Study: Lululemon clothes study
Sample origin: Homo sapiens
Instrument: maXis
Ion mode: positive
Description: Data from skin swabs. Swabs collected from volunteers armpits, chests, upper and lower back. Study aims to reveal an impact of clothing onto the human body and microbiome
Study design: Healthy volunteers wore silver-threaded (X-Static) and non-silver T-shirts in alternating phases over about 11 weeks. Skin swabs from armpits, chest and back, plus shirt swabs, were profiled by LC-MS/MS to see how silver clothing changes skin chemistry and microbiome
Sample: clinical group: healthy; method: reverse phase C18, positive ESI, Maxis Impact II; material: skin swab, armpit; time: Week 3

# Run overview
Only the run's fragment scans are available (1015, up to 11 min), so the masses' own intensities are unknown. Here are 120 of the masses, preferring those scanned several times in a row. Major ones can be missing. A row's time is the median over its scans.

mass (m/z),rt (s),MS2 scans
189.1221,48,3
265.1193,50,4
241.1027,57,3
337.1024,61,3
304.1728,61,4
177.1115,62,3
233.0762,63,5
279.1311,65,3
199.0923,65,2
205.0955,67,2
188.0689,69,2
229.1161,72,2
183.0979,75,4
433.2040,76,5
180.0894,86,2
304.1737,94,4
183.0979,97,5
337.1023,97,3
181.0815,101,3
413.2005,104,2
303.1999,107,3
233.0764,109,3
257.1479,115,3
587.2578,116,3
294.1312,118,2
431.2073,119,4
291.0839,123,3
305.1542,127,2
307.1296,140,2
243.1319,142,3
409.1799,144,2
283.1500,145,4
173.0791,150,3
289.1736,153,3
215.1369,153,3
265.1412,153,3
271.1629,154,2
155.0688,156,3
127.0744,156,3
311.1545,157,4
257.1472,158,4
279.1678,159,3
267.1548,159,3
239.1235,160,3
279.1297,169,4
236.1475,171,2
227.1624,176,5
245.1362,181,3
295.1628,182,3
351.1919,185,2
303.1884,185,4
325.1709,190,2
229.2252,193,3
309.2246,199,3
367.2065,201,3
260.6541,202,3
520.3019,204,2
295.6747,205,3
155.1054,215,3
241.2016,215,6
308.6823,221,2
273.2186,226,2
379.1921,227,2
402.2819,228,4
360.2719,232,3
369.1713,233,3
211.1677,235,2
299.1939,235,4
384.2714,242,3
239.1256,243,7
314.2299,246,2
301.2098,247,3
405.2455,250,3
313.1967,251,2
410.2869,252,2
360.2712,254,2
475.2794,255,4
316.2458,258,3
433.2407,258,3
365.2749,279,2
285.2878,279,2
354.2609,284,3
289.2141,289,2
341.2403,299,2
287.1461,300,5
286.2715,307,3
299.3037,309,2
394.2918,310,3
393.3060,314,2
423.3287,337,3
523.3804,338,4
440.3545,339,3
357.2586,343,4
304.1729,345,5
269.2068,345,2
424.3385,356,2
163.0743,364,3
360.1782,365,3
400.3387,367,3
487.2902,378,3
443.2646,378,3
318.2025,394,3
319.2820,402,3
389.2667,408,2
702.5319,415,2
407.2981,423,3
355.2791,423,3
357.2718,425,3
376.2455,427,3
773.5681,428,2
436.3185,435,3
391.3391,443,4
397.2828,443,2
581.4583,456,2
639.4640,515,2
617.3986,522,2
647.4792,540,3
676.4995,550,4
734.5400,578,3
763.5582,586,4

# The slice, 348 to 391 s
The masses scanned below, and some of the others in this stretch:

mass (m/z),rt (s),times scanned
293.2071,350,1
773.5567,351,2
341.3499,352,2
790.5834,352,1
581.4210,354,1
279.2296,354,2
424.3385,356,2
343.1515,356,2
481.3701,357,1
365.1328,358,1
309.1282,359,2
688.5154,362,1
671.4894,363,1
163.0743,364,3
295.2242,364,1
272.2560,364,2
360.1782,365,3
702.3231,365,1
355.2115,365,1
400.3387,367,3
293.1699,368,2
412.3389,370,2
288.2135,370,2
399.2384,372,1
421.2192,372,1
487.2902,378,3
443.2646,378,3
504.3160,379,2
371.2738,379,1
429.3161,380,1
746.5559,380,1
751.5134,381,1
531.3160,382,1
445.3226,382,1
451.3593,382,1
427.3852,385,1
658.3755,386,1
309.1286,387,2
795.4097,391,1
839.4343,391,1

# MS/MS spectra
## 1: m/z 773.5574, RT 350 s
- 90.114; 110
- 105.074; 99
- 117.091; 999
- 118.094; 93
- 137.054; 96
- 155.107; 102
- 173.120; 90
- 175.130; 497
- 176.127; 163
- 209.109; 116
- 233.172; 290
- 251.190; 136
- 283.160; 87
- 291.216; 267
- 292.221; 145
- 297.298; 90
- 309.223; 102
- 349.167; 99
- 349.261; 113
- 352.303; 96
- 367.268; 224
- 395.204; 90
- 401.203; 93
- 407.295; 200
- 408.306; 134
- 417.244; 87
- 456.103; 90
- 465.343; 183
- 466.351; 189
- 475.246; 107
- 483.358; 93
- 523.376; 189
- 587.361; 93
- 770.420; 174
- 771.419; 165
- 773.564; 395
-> [M+H]+ of C39H80O14; best candidate, uncertain: CC(O)COC(C)COC(C)COC(C)COC(C)COC(C)COC(C)COC(C)COC(C)COC(C)COC(C)COC(C)COC(C)CO. This scan alone may not settle the call.
Peaks: 117.091 C6H13O2+; 155.107 C9H15O2+; 291.216 C15H31O5+; 309.223 C22H29O+; 349.167 C19H25O6+; 349.261 C18H37O6+; 367.268 C18H39O7+; 401.203 C16H33O11+; 407.295 C28H39O2+; 465.343 C24H49O8+; 483.358 C24H51O9+; 587.361 C27H55O13+; 773.564 C39H81O14+ precursor
Possible structures for C39H80O14 [M+H]+ (probability): CC(O)COC(C)COC(C)COC(C)COC(C)COC(C)COC(C)COC(C)COC(C)COC(C)COC(C)COC(C)COC(C)CO, p=0.61; other, p=0.39

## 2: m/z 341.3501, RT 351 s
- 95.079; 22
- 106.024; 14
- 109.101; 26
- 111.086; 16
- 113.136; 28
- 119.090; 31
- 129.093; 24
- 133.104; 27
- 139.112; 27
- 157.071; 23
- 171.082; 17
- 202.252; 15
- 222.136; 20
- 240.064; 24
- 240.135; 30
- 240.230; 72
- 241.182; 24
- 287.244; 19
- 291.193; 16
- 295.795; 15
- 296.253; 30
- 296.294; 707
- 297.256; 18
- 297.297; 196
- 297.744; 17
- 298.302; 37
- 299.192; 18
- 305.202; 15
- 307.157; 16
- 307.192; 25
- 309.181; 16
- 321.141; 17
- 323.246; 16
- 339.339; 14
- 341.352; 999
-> Ion C21H45N2O+, likely [M+H]+ of C21H44N2O; structure open. Likely class: Fatty Acyls. This scan alone may not settle the call.
Peaks: 240.230 C15H30NO+; 296.294 C19H38NO+ (C2H7N lost); 341.352 C21H45N2O+ precursor
Possible structures for C21H44N2O [M+H]+ (probability): N-[3-(dimethylamino)propyl]hexadecanamide, CCCCCCCCCCCCCCCC(=O)NCCCN(C)C, p=0.40; N-[2-(dimethylamino)ethyl]heptadecanamide, CCCCCCCCCCCCCCCCC(=O)NCCN(C)C, p=0.05; other, p=0.55

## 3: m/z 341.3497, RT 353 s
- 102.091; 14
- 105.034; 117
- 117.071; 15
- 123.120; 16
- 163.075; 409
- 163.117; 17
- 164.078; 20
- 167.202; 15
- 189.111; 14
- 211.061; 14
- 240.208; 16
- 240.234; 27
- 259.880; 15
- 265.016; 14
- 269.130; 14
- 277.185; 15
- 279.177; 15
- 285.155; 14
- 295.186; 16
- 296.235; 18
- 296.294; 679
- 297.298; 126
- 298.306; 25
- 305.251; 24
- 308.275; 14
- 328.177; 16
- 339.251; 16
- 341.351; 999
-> Ion C21H45N2O+, likely [M+H]+ of C21H44N2O; structure open. Likely class: Fatty Acyls.
Peaks: 296.294 C19H38NO+ (C2H7N lost); 341.351 C21H45N2O+ precursor
Possible structures for C21H44N2O [M+H]+ (probability): N-[3-(dimethylamino)propyl]hexadecanamide, CCCCCCCCCCCCCCCC(=O)NCCCN(C)C, p=0.45; N-[2-(dimethylamino)ethyl]heptadecanamide, CCCCCCCCCCCCCCCCC(=O)NCCN(C)C, p=0.05; other, p=0.50

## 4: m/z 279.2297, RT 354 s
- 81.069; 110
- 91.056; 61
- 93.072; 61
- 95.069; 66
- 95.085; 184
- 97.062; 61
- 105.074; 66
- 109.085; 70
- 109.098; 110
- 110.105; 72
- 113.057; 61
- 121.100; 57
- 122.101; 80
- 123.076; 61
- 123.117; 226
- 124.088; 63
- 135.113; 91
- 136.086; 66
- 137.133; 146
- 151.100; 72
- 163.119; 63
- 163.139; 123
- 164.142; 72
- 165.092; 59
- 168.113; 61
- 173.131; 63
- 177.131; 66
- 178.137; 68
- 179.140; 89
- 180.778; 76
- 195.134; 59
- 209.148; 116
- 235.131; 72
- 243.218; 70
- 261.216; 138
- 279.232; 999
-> Best ion formula, uncertain: C18H31O2+.

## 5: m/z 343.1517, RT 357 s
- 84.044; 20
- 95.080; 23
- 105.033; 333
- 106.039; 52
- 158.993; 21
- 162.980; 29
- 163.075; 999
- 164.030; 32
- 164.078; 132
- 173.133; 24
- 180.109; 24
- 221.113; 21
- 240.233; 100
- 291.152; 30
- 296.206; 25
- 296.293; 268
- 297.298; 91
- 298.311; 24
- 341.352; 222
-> [M+H]+ of C20H22O5; probably Di(propylene glycol) dibenzoate, CC(COCC(C)OC(=O)c1ccccc1)OC(=O)c1ccccc1 or a near isomer. Likely class: Benzene and substituted derivatives.
Peaks: 105.033 C7H5O+; 163.075 C10H11O2+
Possible structures for C20H22O5 [M+H]+ (probability): Di(propylene glycol) dibenzoate, CC(COCC(C)OC(=O)c1ccccc1)OC(=O)c1ccccc1, p=0.43; 2-(2-benzoyloxypropoxy)propyl benzoate, CC(COC(=O)c1ccccc1)OCC(C)OC(=O)c1ccccc1, p=0.17; 2-(1-benzoyloxypropan-2-yloxy)propyl benzoate, CC(COC(=O)c1ccccc1)OC(C)COC(=O)c1ccccc1, p=0.10; 3-(3-benzoyloxypropoxy)propyl benzoate, O=C(OCCCOCCCOC(=O)c1ccccc1)c1ccccc1, p=0.07; other, p=0.23

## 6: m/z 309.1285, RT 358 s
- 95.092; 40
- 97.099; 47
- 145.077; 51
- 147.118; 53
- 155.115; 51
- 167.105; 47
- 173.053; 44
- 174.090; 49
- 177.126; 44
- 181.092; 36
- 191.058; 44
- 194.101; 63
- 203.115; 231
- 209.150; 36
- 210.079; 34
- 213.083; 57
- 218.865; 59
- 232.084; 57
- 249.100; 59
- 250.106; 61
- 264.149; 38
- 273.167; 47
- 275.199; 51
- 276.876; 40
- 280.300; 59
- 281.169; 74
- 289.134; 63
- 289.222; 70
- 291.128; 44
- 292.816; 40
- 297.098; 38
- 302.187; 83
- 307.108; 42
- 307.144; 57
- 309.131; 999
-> Best ion formula, uncertain: C14H22NaO6+. This ion alone may not settle the call.

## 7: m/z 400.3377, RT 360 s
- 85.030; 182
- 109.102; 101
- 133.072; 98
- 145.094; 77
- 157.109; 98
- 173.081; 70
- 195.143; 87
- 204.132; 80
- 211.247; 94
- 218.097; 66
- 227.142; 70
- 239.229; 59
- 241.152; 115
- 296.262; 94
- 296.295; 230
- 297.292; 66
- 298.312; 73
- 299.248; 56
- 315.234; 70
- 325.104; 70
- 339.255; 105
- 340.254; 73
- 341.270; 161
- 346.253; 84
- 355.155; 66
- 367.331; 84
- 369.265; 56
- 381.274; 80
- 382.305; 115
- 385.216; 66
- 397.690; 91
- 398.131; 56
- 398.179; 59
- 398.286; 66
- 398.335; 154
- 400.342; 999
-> Best ion formula, uncertain: C23H46NO4+. This scan alone may not settle the call.

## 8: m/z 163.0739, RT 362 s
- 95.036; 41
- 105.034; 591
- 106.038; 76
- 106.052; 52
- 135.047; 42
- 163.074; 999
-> Best ion formula, uncertain: C10H11O2+.
Peaks: 105.034 C7H5O+ (C3H6O lost); 163.074 C10H11O2+ precursor
Possible structures for C10H10O2 [M+H]+ (probability): Allyl benzoate, C=CCOC(=O)c1ccccc1, p=0.34; Benzoylacetone, CC(=O)CC(=O)c1ccccc1, p=0.05; other, p=0.61

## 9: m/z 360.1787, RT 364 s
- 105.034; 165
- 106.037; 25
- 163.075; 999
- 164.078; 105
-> [M+NH4]+ of C20H22O5; best candidate, uncertain: Di(propylene glycol) dibenzoate, CC(COCC(C)OC(=O)c1ccccc1)OC(=O)c1ccccc1. Likely class: Benzene and substituted derivatives.
Peaks: 105.034 C7H5O+; 163.075 C10H11O2+
Possible structures for C20H22O5 [M+NH4]+ (probability): Di(propylene glycol) dibenzoate, CC(COCC(C)OC(=O)c1ccccc1)OC(=O)c1ccccc1, p=0.63; 2-(2-benzoyloxypropoxy)propyl benzoate, CC(COC(=O)c1ccccc1)OCC(C)OC(=O)c1ccccc1, p=0.14; 2-(1-benzoyloxypropan-2-yloxy)propyl benzoate, CC(COC(=O)c1ccccc1)OC(C)COC(=O)c1ccccc1, p=0.06; 3-(3-benzoyloxypropoxy)propyl benzoate, O=C(OCCCOCCCOC(=O)c1ccccc1)c1ccccc1, p=0.04; other, p=0.13

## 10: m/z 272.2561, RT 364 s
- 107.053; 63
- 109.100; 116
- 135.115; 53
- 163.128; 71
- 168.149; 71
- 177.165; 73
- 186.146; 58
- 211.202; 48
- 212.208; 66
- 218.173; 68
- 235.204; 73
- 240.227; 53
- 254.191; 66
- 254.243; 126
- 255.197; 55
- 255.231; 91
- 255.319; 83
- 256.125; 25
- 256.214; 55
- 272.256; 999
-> Best ion formula, uncertain: C16H34NO2+. This scan alone may not settle the call.

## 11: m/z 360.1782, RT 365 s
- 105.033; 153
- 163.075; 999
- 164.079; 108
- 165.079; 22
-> [M+NH4]+ of C20H22O5; best candidate, uncertain: Di(propylene glycol) dibenzoate, CC(COCC(C)OC(=O)c1ccccc1)OC(=O)c1ccccc1. Likely class: Benzene and substituted derivatives.
Peaks: 105.033 C7H5O+; 163.075 C10H11O2+
Possible structures for C20H22O5 [M+NH4]+ (probability): Di(propylene glycol) dibenzoate, CC(COCC(C)OC(=O)c1ccccc1)OC(=O)c1ccccc1, p=0.63; 2-(2-benzoyloxypropoxy)propyl benzoate, CC(COC(=O)c1ccccc1)OCC(C)OC(=O)c1ccccc1, p=0.14; 2-(1-benzoyloxypropan-2-yloxy)propyl benzoate, CC(COC(=O)c1ccccc1)OC(C)COC(=O)c1ccccc1, p=0.06; 3-(3-benzoyloxypropoxy)propyl benzoate, O=C(OCCCOCCCOC(=O)c1ccccc1)c1ccccc1, p=0.04; other, p=0.13

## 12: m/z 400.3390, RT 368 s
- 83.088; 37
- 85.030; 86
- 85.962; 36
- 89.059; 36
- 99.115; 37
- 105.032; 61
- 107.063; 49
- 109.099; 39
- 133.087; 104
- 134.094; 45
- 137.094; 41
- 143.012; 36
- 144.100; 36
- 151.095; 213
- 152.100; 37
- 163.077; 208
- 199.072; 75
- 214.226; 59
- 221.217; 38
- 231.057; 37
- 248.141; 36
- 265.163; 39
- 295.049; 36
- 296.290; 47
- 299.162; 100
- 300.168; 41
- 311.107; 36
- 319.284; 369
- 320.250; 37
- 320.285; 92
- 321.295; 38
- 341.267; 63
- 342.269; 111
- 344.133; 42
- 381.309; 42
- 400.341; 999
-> Best ion formula, uncertain: C23H46NO4+. This scan alone may not settle the call.
Peaks: 85.030 C4H5O2+; 105.032 C7H5O+; 151.095 C6H15O4+; 163.077 C10H11O2+; 319.284 C18H39O4+ (C5H7N lost); 341.267 C20H37O4+ (C3H9N lost); 400.341 C23H46NO4+ precursor

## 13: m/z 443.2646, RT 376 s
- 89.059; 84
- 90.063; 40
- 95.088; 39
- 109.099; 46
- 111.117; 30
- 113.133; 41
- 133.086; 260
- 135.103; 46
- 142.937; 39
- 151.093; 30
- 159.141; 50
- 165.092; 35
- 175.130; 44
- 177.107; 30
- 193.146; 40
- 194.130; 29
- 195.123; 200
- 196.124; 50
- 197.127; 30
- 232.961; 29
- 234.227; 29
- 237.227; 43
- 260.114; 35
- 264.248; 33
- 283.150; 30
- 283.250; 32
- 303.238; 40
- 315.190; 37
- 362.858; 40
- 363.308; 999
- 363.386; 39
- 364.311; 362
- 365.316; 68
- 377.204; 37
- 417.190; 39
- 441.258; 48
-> [M+H]+ of C20H42O8S; probably CCCCCCCCCCCCOCCOCCOCCOCCOS(=O)(=O)O or a near isomer. Likely class: Organic sulfuric acids and derivatives.
Peaks: 89.059 C4H9O2+; 113.133 C8H17+; 133.086 C6H13O3+; 135.103 C6H15O3+; 195.123 C8H19O5+; 303.238 C17H35O2S+; 363.308 C20H43O5+ (SO3 lost)

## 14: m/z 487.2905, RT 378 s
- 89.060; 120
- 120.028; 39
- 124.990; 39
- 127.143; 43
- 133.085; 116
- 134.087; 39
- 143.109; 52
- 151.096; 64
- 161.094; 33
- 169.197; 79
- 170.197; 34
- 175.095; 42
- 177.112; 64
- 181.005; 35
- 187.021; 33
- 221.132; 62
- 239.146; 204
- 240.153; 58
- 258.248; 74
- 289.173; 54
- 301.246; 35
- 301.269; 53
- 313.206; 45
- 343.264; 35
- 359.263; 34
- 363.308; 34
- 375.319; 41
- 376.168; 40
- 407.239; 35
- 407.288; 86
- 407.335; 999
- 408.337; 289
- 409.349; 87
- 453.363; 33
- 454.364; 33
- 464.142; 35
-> [M+H]+ of C22H46O9S; probably C12-alkyl-5-ethoxy-sulfate, CCCCCCCCCCCCOCCOCCOCCOCCOCCOS(=O)(=O)O or a near isomer. Likely class: Organic sulfuric acids and derivatives.
Peaks: 89.060 C4H9O2+; 133.085 C6H13O3+; 151.096 C6H15O4+; 169.197 C12H25+; 175.095 C8H15O4+; 177.112 C8H17O4+; 221.132 C17H17+; 407.335 C22H47O6+ (SO3 lost)

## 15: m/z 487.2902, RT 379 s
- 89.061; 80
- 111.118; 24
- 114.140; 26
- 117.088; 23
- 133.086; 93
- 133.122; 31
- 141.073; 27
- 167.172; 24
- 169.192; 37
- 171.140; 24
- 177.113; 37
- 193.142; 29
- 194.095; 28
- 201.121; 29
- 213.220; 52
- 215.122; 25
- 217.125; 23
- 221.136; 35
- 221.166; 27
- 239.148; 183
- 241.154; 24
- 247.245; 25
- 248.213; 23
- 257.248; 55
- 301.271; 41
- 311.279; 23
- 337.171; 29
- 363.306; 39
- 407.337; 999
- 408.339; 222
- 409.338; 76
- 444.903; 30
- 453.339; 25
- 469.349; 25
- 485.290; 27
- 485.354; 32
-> Tentatively C12-alkyl-5-ethoxy-sulfate, CCCCCCCCCCCCOCCOCCOCCOCCOCCOS(=O)(=O)O or a related isomer (C22H46O9S, [M+H]+). Likely class: Organic sulfuric acids and derivatives. This scan alone may not settle the call.
Peaks: 89.061 C4H9O2+; 133.086 C6H13O3+; 213.220 C14H29O+; 257.248 C16H33O2+; 301.271 C18H37O3+; 407.337 C22H47O6+ (SO3 lost)

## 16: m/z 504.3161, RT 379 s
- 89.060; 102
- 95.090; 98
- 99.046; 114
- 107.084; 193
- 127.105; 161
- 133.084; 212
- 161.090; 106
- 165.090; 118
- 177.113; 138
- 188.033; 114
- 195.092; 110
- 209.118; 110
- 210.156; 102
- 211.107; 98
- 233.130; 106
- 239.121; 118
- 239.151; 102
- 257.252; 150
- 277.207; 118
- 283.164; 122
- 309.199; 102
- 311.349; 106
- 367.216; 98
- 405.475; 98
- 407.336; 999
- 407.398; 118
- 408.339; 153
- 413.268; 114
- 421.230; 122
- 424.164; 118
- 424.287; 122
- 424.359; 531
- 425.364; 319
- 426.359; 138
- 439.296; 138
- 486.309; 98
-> Elutes with scan 14, and the two masses fit one molecule, C22H46O9S, as [M+H]+ there and [M+NH4]+ here. So this ion is probably C22H50NO9S+.
Peaks: 89.060 C4H9O2+; 99.046 C5H7O2+; 107.084 C8H11+; 133.084 C6H13O3+; 165.090 C10H13O2+; 177.113 C8H17O4+; 233.130 C18H17+; 407.336 C22H47O6+ (H3NO3S lost); 424.287 C20H42NO8+; 486.309 C22H48NO8S+ (H2O lost)
Possible structures for C22H46O9S [M+NH4]+ (probability): C12-alkyl-5-ethoxy-sulfate, CCCCCCCCCCCCOCCOCCOCCOCCOCCOS(=O)(=O)O, p=0.33; other, p=0.67

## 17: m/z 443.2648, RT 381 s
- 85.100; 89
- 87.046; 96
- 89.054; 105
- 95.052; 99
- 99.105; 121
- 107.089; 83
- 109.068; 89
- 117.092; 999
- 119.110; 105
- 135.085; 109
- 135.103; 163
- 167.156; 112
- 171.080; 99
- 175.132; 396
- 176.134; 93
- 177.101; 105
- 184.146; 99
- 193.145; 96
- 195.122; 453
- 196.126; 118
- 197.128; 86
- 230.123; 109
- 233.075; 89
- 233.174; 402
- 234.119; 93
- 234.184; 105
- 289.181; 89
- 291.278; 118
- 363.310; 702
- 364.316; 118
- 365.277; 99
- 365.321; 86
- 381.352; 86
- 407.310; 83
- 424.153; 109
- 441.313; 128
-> Tentatively CCCCCCCCCCCCOCCOCCOCCOCCOS(=O)(=O)O or a related isomer (C20H42O8S, [M+H]+). Likely class: Organic sulfuric acids and derivatives. This scan alone may not settle the call.
Peaks: 85.100 C6H13+; 87.046 C4H7O2+; 117.092 C6H13O2+; 135.085 C6H15OS+; 135.103 C6H15O3+; 171.080 C12H11O+; 175.132 C9H19O3+; 193.145 C9H21O4+; 233.174 C12H25O4+; 363.310 C20H43O5+ (SO3 lost)

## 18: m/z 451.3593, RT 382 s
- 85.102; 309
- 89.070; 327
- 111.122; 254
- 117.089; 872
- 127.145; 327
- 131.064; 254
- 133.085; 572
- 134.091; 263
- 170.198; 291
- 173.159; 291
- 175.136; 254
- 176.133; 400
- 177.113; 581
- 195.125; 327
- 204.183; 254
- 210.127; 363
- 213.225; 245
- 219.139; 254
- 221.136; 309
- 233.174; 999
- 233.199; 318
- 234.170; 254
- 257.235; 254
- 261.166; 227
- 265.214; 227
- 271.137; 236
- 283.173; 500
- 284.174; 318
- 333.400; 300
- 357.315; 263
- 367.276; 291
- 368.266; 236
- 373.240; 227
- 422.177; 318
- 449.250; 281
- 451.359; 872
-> Best ion formula, uncertain: C24H51O7+. This scan alone may not settle the call. Much of the strong signal is not assigned to this ion.

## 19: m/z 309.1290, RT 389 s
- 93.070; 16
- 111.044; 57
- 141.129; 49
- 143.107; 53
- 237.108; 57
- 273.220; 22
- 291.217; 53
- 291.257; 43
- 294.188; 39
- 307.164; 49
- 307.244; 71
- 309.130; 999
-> The ion is C14H22NaO6+. This ion alone may not settle the call.

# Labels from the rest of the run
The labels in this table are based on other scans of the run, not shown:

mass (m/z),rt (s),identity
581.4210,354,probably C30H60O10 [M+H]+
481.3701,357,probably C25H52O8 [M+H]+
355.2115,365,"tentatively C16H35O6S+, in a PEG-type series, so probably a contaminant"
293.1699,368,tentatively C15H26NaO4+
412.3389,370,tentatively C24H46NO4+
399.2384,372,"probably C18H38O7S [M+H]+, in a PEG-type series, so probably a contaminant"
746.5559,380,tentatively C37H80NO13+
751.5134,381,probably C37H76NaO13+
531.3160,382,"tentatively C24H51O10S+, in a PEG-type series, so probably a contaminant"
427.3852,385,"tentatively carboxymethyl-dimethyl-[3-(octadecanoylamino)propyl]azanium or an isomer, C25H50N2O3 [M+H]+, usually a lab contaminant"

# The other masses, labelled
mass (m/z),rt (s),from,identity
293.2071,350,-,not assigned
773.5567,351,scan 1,"tentatively CC(O)COC(C)COC(C)COC(C)COC(C)COC(C)COC(C)COC(C)COC(C)COC(C)COC(C)COC(C)COC(C)CO, C39H80O14 [M+H]+, usually a lab contaminant"
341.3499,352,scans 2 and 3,probably C21H44N2O [M+H]+
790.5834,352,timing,"probably [M+NH4]+ of the molecule that gives 773.5567 (C39H80O14), usually a lab contaminant"
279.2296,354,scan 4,tentatively C18H31O2+
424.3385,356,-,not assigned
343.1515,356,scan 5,"likely Di(propylene glycol) dibenzoate or an isomer, C20H22O5 [M+H]+, usually a lab contaminant"
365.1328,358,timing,"probably [M+Na]+ of the molecule that gives 343.1515 (likely Di(propylene glycol) dibenzoate or an isomer), usually a lab contaminant"
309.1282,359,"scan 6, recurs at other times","tentatively C14H22NaO6+ (perhaps background, or a peak's tail)"
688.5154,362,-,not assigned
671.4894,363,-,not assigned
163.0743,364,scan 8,tentatively C10H11O2+
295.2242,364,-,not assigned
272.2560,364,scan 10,tentatively C16H34NO2+
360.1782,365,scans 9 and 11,"tentatively Di(propylene glycol) dibenzoate, C20H22O5 [M+NH4]+, usually a lab contaminant"
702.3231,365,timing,"probably [2M+NH4]+ of the molecule that gives 360.1782 (tentatively Di(propylene glycol) dibenzoate), usually a lab contaminant"
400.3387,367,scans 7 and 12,tentatively C23H46NO4+
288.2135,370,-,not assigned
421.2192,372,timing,"probably [M+Na]+ of the molecule that gives 399.2384 (C18H38O7S), in a PEG-type series, so probably a contaminant"
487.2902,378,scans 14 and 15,"likely C12-alkyl-5-ethoxy-sulfate or an isomer, C22H46O9S [M+H]+, usually a lab contaminant"
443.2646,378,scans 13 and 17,"likely CCCCCCCCCCCCOCCOCCOCCOCCOS(=O)(=O)O or an isomer, C20H42O8S [M+H]+, usually a lab contaminant"
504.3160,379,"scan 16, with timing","probably [M+NH4]+ of the molecule that gives 487.2902 (likely C12-alkyl-5-ethoxy-sulfate or an isomer), usually a lab contaminant"
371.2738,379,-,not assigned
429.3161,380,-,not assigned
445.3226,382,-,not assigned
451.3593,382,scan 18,tentatively C24H51O7+ (the spectrum may be mixed)
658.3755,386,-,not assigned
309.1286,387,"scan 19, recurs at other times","probably C14H22NaO6+ (perhaps background, or a peak's tail)"
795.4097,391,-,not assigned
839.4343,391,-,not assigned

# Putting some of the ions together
- At 351 s, 2 masses probably come from one molecule, tentatively CC(O)COC(C)COC(C)COC(C)COC(C)COC(C)COC(C)COC(C)COC(C)COC(C)COC(C)COC(C)COC(C)CO (C39H80O14), usually a lab contaminant: 773.5567 [M+H]+ and 790.5834 [M+NH4]+.
- At 356 s, 2 masses probably come from one molecule, likely Di(propylene glycol) dibenzoate or an isomer (C20H22O5), usually a lab contaminant: 343.1515 [M+H]+ and 365.1328 [M+Na]+.
- At 365 s, 2 masses probably come from one molecule, tentatively Di(propylene glycol) dibenzoate (C20H22O5), usually a lab contaminant: 360.1782 [M+NH4]+ and 702.3231 [2M+NH4]+.
- At 372 s, 2 masses probably come from one molecule, C18H38O7S, in a PEG-type series, so probably a contaminant: 399.2384 [M+H]+ and 421.2192 [M+Na]+.
- At 378 s, 2 masses probably come from one molecule, likely C12-alkyl-5-ethoxy-sulfate or an isomer (C22H46O9S), usually a lab contaminant: 487.2902 [M+H]+ and 504.3160 [M+NH4]+.